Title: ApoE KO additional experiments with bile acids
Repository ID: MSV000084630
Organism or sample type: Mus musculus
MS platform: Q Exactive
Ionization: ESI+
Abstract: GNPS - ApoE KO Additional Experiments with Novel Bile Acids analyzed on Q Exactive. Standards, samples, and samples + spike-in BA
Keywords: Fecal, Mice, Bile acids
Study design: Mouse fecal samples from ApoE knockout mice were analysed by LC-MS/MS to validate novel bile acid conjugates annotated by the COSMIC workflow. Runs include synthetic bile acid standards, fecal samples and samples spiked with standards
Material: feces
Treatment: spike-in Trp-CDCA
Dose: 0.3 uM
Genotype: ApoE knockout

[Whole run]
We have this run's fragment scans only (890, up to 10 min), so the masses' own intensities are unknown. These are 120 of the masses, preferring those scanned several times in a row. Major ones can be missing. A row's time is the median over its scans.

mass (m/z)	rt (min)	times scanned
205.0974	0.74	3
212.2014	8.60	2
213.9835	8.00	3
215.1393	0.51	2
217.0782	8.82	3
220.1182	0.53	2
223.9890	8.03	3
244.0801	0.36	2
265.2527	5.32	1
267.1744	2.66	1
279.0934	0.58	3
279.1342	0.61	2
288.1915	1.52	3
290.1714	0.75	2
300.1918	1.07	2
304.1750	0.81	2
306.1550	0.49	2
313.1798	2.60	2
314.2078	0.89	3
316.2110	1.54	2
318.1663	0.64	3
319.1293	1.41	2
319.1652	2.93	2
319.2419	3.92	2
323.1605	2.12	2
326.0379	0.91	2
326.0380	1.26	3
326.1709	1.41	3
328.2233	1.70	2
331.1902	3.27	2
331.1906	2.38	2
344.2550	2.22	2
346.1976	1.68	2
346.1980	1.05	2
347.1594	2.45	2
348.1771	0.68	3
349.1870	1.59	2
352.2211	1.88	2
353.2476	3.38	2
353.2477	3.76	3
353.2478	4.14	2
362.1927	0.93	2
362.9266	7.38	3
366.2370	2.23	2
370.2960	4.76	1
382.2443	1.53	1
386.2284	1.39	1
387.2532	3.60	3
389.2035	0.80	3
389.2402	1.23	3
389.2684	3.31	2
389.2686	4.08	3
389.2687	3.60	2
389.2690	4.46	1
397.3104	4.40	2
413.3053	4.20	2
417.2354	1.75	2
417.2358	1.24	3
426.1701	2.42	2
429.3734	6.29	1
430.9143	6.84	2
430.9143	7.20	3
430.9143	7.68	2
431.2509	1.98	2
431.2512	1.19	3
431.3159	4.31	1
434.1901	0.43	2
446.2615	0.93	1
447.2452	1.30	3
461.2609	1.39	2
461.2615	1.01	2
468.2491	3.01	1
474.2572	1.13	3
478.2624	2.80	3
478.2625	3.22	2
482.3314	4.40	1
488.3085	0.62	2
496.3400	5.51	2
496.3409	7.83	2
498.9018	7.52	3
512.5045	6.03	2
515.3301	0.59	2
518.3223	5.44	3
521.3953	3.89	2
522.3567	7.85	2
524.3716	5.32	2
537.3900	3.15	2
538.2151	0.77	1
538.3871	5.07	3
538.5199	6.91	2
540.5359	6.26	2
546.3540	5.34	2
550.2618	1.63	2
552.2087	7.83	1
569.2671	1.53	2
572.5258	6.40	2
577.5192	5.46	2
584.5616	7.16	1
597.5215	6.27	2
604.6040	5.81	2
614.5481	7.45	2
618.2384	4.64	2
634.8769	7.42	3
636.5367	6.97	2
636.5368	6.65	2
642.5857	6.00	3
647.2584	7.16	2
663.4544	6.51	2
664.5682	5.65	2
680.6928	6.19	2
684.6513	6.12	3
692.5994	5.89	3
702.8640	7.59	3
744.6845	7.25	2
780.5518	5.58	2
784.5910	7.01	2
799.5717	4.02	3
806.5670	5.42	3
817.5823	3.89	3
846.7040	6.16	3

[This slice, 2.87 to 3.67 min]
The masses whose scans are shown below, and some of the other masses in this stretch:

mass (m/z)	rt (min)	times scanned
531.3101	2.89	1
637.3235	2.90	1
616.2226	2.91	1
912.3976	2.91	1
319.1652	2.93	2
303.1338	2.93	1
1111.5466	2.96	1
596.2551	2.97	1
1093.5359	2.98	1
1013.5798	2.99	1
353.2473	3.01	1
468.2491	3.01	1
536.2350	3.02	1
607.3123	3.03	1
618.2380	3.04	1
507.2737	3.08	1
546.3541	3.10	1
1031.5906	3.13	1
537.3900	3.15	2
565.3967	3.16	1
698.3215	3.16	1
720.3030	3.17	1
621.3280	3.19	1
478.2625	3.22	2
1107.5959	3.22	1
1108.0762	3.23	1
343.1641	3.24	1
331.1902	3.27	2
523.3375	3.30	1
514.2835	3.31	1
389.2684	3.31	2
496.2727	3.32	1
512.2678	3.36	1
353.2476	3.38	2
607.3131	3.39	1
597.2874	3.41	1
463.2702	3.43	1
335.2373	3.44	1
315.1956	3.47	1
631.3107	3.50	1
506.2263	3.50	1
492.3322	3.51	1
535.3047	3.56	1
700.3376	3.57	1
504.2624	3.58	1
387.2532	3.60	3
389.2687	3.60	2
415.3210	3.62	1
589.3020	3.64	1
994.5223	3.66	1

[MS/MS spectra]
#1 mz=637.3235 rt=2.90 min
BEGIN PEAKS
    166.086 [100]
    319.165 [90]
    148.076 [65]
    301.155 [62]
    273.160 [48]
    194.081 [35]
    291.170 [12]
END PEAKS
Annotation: Tentative composition C34H45N4O8+.
Peak formulas, by exact mass:
- 148.076 C9H10NO+
- 166.086 C9H12NO2+
- 194.081 C10H12NO3+
- 273.160 C16H21N2O2+
- 291.170 C16H23N2O3+
- 301.155 C17H21N2O3+
- 319.165 C17H23N2O4+

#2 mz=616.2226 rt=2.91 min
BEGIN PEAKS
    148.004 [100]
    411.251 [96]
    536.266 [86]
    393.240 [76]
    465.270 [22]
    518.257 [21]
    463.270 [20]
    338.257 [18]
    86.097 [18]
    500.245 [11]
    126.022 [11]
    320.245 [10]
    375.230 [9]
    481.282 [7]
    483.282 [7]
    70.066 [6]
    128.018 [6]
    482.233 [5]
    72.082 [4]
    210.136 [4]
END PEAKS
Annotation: Ion C26H43NNaO10S2+, likely [M+Na]+ of C26H43NO10S2; structure open. Class: Steroids and steroid derivatives. This scan alone may not settle the call.
Peak formulas, by exact mass:
- 70.066 C4H8N+
- 72.082 C4H10N+
- 86.097 C5H12N+
- 126.022 C2H8NO3S+
- 320.245 C17H38NS2+
- 411.251 C24H36NaO4+
- 500.245 C25H40O8S+•
- 518.257 C26H41NNaO6S+ (loss of H2O4S)
- 536.266 C26H43NNaO7S+ (loss of SO3)

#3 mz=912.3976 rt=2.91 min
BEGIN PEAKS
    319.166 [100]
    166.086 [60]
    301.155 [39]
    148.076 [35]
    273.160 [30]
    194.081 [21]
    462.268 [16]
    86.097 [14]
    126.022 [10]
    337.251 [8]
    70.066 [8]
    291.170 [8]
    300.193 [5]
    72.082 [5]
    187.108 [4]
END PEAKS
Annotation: Low-mass fragments fit 86.097 C5H12N+, 70.066 C4H8N+. No formula scored well. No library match.

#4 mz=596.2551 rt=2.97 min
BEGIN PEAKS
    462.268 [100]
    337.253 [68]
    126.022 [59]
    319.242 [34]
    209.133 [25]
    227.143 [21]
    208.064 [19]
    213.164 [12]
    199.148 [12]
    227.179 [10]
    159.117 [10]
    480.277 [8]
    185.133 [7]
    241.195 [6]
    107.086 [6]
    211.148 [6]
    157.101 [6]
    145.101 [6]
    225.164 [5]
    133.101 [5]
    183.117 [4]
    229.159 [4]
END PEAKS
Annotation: The ion is C26H46NO10S2+. Class: Steroids and steroid derivatives.
Peak formulas, by exact mass:
- 107.086 C8H11+
- 126.022 C2H8NO3S+
- 133.101 C10H13+
- 145.101 C11H13+
- 157.101 C12H13+
- 159.117 C12H15+
- 183.117 C14H15+
- 185.133 C14H17+
- 199.148 C15H19+
- 208.064 C7H14NO4S+
- 209.133 C16H17+
- 211.148 C16H19+
- 213.164 C16H21+
- 225.164 C17H21+
- 227.143 C16H19O+
- 229.159 C16H21O+
- 241.195 C18H25+
- 319.242 C24H31+
- 337.253 C24H33O+

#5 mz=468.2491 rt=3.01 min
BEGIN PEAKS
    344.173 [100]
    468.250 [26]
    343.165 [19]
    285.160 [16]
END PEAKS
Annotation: Candidate ion formulas, none certain: C26H34N3O5+, score 0.61. Top candidate: [M+H]+ of C26H33N3O5. If C26H34N3O5+: fragment formulas: 343.165 C19H23N2O4+, 285.160 C17H21N2O2+. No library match.

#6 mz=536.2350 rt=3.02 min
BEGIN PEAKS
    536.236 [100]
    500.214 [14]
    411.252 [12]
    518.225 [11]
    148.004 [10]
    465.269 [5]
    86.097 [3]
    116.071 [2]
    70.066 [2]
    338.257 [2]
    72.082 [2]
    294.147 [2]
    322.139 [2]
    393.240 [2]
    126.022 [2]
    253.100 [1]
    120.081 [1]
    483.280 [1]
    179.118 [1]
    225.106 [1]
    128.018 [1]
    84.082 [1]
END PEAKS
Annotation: Precursor loses H2O to 518.225, 2 H2O to 500.214. Low-mass fragments fit 120.081 C8H10N+, 116.071 C5H10NO2+, 86.097 C5H12N+, 84.082 C5H10N+, 72.082 C4H10N+, 70.066 C4H8N+. Commonly read as 86.097 (leucine or isoleucine immonium), 70.066 (proline immonium), though other structures fit. No formula scored well. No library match.

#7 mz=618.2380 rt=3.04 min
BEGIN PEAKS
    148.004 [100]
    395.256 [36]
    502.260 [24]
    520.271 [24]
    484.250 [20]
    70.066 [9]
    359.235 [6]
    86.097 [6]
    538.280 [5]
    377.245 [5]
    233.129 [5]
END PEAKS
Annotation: Tentatively 3-Sulfocholyltaurine, CC(CCC(=O)NCCS(=O)(=O)O)C1CCC2C3C(O)CC4CC(OS(=O)(=O)O)CCC4(C)C3CC(O)C12C or a related isomer (C26H45NO10S2, [M+Na]+). Class: Steroids and steroid derivatives.
Peak formulas, by exact mass:
- 70.066 C4H8N+
- 86.097 C5H12N+
- 484.250 C25H40O7S+•
- 502.260 C25H42O8S+•
- 520.271 C26H43NNaO6S+ (loss of H2O4S)
- 538.280 C26H45NNaO7S+ (loss of SO3)
Possible structures for C26H45NO10S2 [M+Na]+ (probability):
- 3-Sulfocholyltaurine, CC(CCC(=O)NCCS(=O)(=O)O)C1CCC2C3C(O)CC4CC(OS(=O)(=O)O)CCC4(C)C3CC(O)C12C, p=14%
- CC(CCC(=O)NCCS(=O)(=O)O)C1CCC2C3C(OS(=O)(=O)O)CC4CC(O)CCC4(C)C3CC(O)C12C, p=9%
- CC(CCC(=O)NCCS(=O)(=O)O)C1CCC2C3C(OS(=O)(=O)O)C(O)C4CC(O)CCC4(C)C3CCC12C, p=7%
- other, p=70%

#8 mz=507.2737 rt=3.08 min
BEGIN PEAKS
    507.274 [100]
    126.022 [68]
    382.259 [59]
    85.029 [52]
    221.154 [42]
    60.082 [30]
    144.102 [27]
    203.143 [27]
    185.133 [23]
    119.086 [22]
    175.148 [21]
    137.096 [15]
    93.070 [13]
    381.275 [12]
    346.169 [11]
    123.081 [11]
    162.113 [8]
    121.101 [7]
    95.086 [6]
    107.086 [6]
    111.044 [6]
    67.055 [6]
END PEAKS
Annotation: Ion C23H43N2O8S+, likely [M+H]+ of C23H42N2O8S; structure open.
Peak formulas, by exact mass:
- 60.082 C3H10N+
- 67.055 C5H7+
- 85.029 C4H5O2+
- 93.070 C7H9+
- 95.086 C7H11+
- 107.086 C8H11+
- 111.044 C6H7O2+
- 119.086 C9H11+
- 121.101 C9H13+
- 123.081 C8H11O+
- 126.022 C2H8NO3S+
- 137.096 C9H13O+
- 144.102 C7H14NO2+
- 162.113 C7H16NO3+
- 175.148 C13H19+
- 185.133 C14H17+
- 203.143 C14H19O+
- 221.154 C14H21O2+
- 346.169 C16H28NO5S+
- 381.275 C21H37N2O4+
- 382.259 C21H36NO5+
- 507.274 C23H43N2O8S+ precursor
Possible structures for C23H42N2O8S [M+H]+ (probability):
- C[N+](C)(C)CC(CC(=O)[O-])OC(=O)CCCCCCCC=CCCCC(=O)NCCS(=O)(=O)O (in silico), p=11%
- other, p=89%

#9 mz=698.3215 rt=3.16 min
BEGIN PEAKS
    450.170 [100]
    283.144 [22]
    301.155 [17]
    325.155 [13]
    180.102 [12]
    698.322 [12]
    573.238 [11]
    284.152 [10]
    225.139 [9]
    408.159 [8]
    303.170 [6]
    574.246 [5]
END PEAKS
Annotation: Ion C35H48N5O8S+, likely [M+H]+ of C35H47N5O8S; structure open. Class: Tetrapyrroles and derivatives.
Peak formulas, by exact mass:
- 180.102 C10H14NO2+
- 303.170 C17H23N2O3+
- 408.159 C19H26N3O5S+
- 450.170 C21H28N3O6S+
- 573.238 C28H37N4O7S+
- 698.322 C35H48N5O8S+ precursor

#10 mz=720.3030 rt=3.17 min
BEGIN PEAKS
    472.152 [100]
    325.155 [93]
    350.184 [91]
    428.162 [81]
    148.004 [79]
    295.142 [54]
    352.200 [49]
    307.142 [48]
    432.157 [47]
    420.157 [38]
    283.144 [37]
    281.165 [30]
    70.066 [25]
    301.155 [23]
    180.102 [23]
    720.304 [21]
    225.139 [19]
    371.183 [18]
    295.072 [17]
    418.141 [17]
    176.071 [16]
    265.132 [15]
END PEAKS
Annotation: Elutes with scan 9, and the two masses fit one molecule, C35H47N5O8S, as [M+H]+ there and [M+Na]+ here. The ion is then C35H47N5NaO8S+.
Peak formulas, by exact mass:
- 70.066 C4H8N+
- 176.071 C10H10NO2+
- 180.102 C10H14NO2+
- 265.132 C15H18N2NaO+
- 720.304 C35H47N5NaO8S+ precursor

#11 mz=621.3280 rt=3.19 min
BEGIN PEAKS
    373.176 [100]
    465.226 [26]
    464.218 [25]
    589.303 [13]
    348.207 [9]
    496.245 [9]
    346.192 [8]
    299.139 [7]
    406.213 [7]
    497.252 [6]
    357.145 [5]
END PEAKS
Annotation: Tentative composition C34H45N4O7+.
Peak formulas, by exact mass:
- 299.139 C17H19N2O3+
- 346.192 C22H24N3O+
- 348.207 C22H26N3O+
- 357.145 C19H21N2O5+
- 373.176 C20H25N2O5+
- 406.213 C24H28N3O3+
- 464.218 C26H30N3O5+
- 496.245 C27H34N3O6+
- 589.303 C33H41N4O6+ (loss of CH4O)

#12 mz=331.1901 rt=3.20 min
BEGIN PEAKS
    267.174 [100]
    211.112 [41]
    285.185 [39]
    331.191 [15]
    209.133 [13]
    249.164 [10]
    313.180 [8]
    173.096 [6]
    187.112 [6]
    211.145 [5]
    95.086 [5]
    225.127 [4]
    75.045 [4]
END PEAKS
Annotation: Tentatively 15-Hydroxy-7-oxodehydroabietic acid, CC(C)(O)c1ccc2c(c1)C(=O)CC1C(C)(C(=O)O)CCCC21C or a related isomer (C20H26O4, [M+H]+). Class: Prenol lipids.
Peak formulas, by exact mass:
- 75.045 C3H7O2+
- 95.086 C7H11+
- 173.096 C12H13O+
- 187.112 C13H15O+
- 209.133 C16H17+
- 211.112 C15H15O+
- 225.127 C16H17O+
- 249.164 C19H21+
- 267.174 C19H23O+ (loss of CH2O2 + H2O)
- 285.185 C19H25O2+ (loss of CH2O2)
- 313.180 C20H25O3+ (loss of H2O)
- 331.191 C20H27O4+ precursor
Possible structures for C20H26O4 [M+H]+ (probability):
- 15-Hydroxy-7-oxodehydroabietic acid, CC(C)(O)c1ccc2c(c1)C(=O)CC1C(C)(C(=O)O)CCCC21C, p=24%
- C=C(CO)c1ccc2c(c1)C(O)CC1C(C)(C(=O)O)CCCC21C, p=12%
- other, p=64%

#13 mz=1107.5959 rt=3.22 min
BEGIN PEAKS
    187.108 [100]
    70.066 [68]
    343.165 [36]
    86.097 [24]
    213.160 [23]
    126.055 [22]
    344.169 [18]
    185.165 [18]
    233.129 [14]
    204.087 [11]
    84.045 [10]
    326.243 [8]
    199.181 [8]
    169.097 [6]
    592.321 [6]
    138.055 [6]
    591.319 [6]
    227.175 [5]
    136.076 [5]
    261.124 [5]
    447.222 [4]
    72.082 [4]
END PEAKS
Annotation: Low-mass fragments fit 138.055 C7H8NO2+, 126.055 C6H8NO2+, 86.097 C5H12N+, 84.045 C4H6NO+, 70.066 C4H8N+. Commonly read as 86.097 (leucine or isoleucine immonium), 70.066 (proline immonium), though other structures fit. No formula scored well. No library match.

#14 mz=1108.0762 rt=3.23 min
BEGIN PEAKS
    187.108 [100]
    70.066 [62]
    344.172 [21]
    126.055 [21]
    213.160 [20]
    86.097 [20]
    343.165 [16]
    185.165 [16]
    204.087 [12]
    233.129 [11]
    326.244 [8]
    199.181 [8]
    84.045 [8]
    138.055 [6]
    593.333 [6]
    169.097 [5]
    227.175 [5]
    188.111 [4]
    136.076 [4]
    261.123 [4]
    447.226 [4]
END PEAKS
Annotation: Low-mass fragments fit 169.097 C8H13N2O2+, 138.055 C7H8NO2+, 126.055 C6H8NO2+, 86.097 C5H12N+, 84.045 C4H6NO+, 70.066 C4H8N+. Commonly read as 86.097 (leucine or isoleucine immonium), 70.066 (proline immonium), though other structures fit. No formula scored well. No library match.

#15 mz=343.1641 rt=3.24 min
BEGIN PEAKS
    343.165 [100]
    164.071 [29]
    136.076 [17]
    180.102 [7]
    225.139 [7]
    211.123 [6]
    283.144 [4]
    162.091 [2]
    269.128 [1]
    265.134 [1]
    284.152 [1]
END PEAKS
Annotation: Precursor loses C2H4O2 to 283.144, C5H8O4 to 211.123. Low-mass fragments fit 136.076 C8H10NO+. Commonly read as 136.076 (tyrosine immonium), though other structures fit. No formula scored well. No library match.

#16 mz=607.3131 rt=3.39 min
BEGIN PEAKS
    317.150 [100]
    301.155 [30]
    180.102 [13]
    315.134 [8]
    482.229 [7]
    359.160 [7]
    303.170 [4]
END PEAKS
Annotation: Tentative composition C33H43N4O7+. Class: Tetrapyrroles and derivatives. This scan alone may not settle the call.
Peak formulas, by exact mass:
- 180.102 C10H14NO2+
- 301.155 C17H21N2O3+
- 303.170 C17H23N2O3+
- 315.134 C17H19N2O4+
- 317.150 C17H21N2O4+
- 359.160 C19H23N2O5+
- 482.229 C26H32N3O6+

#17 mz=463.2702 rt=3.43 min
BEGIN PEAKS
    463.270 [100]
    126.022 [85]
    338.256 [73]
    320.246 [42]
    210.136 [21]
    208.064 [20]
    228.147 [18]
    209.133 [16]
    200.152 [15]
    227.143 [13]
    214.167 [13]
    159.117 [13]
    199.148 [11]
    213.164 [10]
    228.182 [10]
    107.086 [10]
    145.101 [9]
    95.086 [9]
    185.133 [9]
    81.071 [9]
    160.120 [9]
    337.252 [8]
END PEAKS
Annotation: Tentative composition C26H39O7+. Possibly formed in the source. Much of the strong signal is not assigned to this ion.

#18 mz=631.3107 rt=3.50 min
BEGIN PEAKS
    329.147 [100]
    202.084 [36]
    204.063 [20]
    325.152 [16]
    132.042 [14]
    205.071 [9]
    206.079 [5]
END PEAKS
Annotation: Tentative composition C33H44N4NaO7+.
Peak formulas, by exact mass:
- 132.042 C6H7NNaO+
- 202.084 C10H13NNaO2+
- 204.063 C9H11NNaO3+
- 205.071 C8H13O6+
- 206.079 C9H13NNaO3+
Possible structures for C33H44N4O7 [M+Na]+ (probability):
- CCC1=C(C)C(Cc2[nH]c(Cc3[nH]c(CC4NC(=O)C(C)=C4CCO)c(C)c3CCC(=O)O)c(CCC(=O)O)c2C)NC1=O, p=25%
- other, p=75%

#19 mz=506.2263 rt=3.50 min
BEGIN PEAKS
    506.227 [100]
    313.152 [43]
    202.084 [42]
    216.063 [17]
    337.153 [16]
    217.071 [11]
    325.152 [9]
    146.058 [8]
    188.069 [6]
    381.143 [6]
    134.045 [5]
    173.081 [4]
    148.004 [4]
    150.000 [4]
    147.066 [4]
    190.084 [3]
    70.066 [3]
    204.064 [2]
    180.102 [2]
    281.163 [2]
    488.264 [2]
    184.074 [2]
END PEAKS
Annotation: Ion C26H33N3NaO6+, likely [M+Na]+ of C26H33N3O6; structure open.
Peak formulas, by exact mass:
- 70.066 C4H8N+
- 134.045 C4H8NO4+
- 146.058 C7H9NNaO+
- 147.066 C6H11O4+
- 173.081 C8H13O4+
- 180.102 C10H14NO2+
- 188.069 C9H11NNaO2+
- 190.084 C9H13NNaO2+
- 202.084 C10H13NNaO2+
- 204.064 C9H11NNaO3+
- 216.063 C10H11NNaO3+
- 217.071 C9H13O6+
- 281.163 C16H22N2NaO+
- 313.152 C16H22N2NaO3+
- 325.152 C17H22N2NaO3+
- 337.153 C18H22N2NaO3+
- 381.143 C19H22N2NaO5+
- 506.227 C26H33N3NaO6+ precursor

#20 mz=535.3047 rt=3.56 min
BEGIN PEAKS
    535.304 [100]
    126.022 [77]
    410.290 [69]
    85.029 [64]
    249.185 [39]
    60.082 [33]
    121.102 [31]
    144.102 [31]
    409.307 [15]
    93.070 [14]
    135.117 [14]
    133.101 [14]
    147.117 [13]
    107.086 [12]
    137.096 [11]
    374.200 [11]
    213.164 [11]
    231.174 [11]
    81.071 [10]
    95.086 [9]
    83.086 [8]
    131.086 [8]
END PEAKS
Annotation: Ion C25H47N2O8S+, likely [M+H]+ of C25H46N2O8S; structure open.
Peak formulas, by exact mass:
- 60.082 C3H10N+
- 81.071 C6H9+
- 83.086 C6H11+
- 85.029 C4H5O2+
- 93.070 C7H9+
- 95.086 C7H11+
- 107.086 C8H11+
- 121.102 C9H13+
- 126.022 C2H8NO3S+
- 131.086 C10H11+
- 133.101 C10H13+
- 135.117 C10H15+
- 137.096 C9H13O+
- 144.102 C7H14NO2+
- 147.117 C11H15+
- 213.164 C16H21+
- 231.174 C16H23O+
- 249.185 C16H25O2+
- 374.200 C18H32NO5S+
- 409.307 C23H41N2O4+
- 410.290 C23H40NO5+
- 535.304 C25H47N2O8S+ precursor
Possible structures for C25H46N2O8S [M+H]+ (probability):
- C[N+](C)(C)CC(CC(=O)[O-])OC(=O)CCCCCCCC=CCCCCCC(=O)NCCS(=O)(=O)O (in silico), p=18%
- other, p=82%

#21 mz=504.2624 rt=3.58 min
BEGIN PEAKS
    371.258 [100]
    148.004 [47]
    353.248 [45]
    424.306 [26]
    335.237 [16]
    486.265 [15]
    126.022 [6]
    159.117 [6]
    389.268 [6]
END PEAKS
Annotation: The ion is C24H42NO8S+.

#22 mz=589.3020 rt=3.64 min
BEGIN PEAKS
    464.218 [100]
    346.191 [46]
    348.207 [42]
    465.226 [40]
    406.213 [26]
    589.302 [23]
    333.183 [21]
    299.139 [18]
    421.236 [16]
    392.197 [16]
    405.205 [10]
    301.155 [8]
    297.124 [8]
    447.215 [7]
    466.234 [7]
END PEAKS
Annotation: Ion C33H41N4O6+, likely [M+H]+ of C33H40N4O6; structure open. Class: Tetrapyrroles and derivatives.
Peak formulas, by exact mass:
- 297.124 C17H17N2O3+
- 299.139 C17H19N2O3+
- 301.155 C17H21N2O3+
- 333.183 C21H23N3O+•
- 346.191 C22H24N3O+
- 348.207 C22H26N3O+
- 392.197 C23H26N3O3+
- 405.205 C24H27N3O3+•
- 406.213 C24H28N3O3+
- 421.236 C25H31N3O3+•
- 464.218 C26H30N3O5+
- 465.226 C26H31N3O5+•
- 466.234 C26H32N3O5+
- 589.302 C33H41N4O6+ precursor
Possible structures for C33H40N4O6 [M+H]+ (probability):
- CC=C1C(=CC2=NC(=Cc3[nH]c(CC4NC(=O)C(CC)=C4C)c(C)c3CCC(=O)O)C(CCC(=O)O)=C2C)NC(=O)C1C (in silico), p=10%
- other, p=90%

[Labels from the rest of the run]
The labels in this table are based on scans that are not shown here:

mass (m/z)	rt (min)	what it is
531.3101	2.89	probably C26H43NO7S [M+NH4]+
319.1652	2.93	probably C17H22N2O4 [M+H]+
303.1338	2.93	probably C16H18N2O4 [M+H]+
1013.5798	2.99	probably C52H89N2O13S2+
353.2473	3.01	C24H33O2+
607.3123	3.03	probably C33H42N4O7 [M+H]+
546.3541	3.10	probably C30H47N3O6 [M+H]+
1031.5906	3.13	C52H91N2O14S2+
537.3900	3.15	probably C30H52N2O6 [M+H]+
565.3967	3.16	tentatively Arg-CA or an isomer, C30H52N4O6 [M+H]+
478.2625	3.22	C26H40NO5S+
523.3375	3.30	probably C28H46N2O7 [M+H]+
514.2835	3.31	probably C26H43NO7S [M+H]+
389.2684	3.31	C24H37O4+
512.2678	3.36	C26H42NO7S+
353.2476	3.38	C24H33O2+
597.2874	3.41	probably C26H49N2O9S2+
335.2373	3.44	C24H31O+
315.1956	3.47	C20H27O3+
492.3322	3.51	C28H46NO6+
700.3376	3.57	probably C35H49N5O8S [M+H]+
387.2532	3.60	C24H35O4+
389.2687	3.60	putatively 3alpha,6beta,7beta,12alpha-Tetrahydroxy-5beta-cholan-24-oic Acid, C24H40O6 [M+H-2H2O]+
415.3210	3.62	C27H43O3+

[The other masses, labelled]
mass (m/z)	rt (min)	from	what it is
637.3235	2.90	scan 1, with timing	probably [2M+H]+ of the molecule that gives 319.1652 (C17H22N2O4)
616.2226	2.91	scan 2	probably C26H43NO10S2 [M+Na]+
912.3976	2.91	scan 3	unknown
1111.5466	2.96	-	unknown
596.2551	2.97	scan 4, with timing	probably [M+H]+ of the molecule that gives 618.2380 (tentatively 3-Sulfocholyltaurine or an isomer)
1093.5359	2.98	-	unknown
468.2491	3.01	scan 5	unknown
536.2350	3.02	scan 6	unknown
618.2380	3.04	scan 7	tentatively 3-Sulfocholyltaurine or an isomer, C26H45NO10S2 [M+Na]+
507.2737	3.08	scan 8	probably C23H42N2O8S [M+H]+
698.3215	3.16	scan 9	probably C35H47N5O8S [M+H]+
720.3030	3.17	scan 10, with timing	probably [M+Na]+ of the molecule that gives 698.3215 (C35H47N5O8S)
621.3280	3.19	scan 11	tentatively C34H45N4O7+
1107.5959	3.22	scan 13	unknown
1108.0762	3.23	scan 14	unknown
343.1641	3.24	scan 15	unknown
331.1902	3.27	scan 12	tentatively 15-Hydroxy-7-oxodehydroabietic acid or an isomer, C20H26O4 [M+H]+
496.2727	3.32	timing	probably [M+H-H2O]+ of the molecule that gives 514.2835 (C26H43NO7S)
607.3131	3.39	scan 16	tentatively C33H43N4O7+
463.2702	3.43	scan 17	tentatively C26H39O7+ (the spectrum may be mixed)
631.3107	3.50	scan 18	tentatively C33H44N4NaO7+
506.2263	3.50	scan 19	probably C26H33N3O6 [M+Na]+
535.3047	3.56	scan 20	probably C25H46N2O8S [M+H]+
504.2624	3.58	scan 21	probably C24H42NO8S+
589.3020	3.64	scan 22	probably C33H40N4O6 [M+H]+
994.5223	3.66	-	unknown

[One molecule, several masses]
- At 2.93 min, 2 masses probably come from one molecule, C17H22N2O4: 319.1652 [M+H]+ and 637.3235 [2M+H]+.
- At 3.04 min, 2 masses probably come from one molecule, tentatively 3-Sulfocholyltaurine or an isomer (C26H45NO10S2): 618.2380 [M+Na]+ and 596.2551 [M+H]+.
- At 3.16 min, 2 masses probably come from one molecule, C35H47N5O8S: 698.3215 [M+H]+ and 720.3030 [M+Na]+.
- At 3.31 min, 2 masses probably come from one molecule, C26H43NO7S: 514.2835 [M+H]+ and 496.2727 [M+H-H2O]+.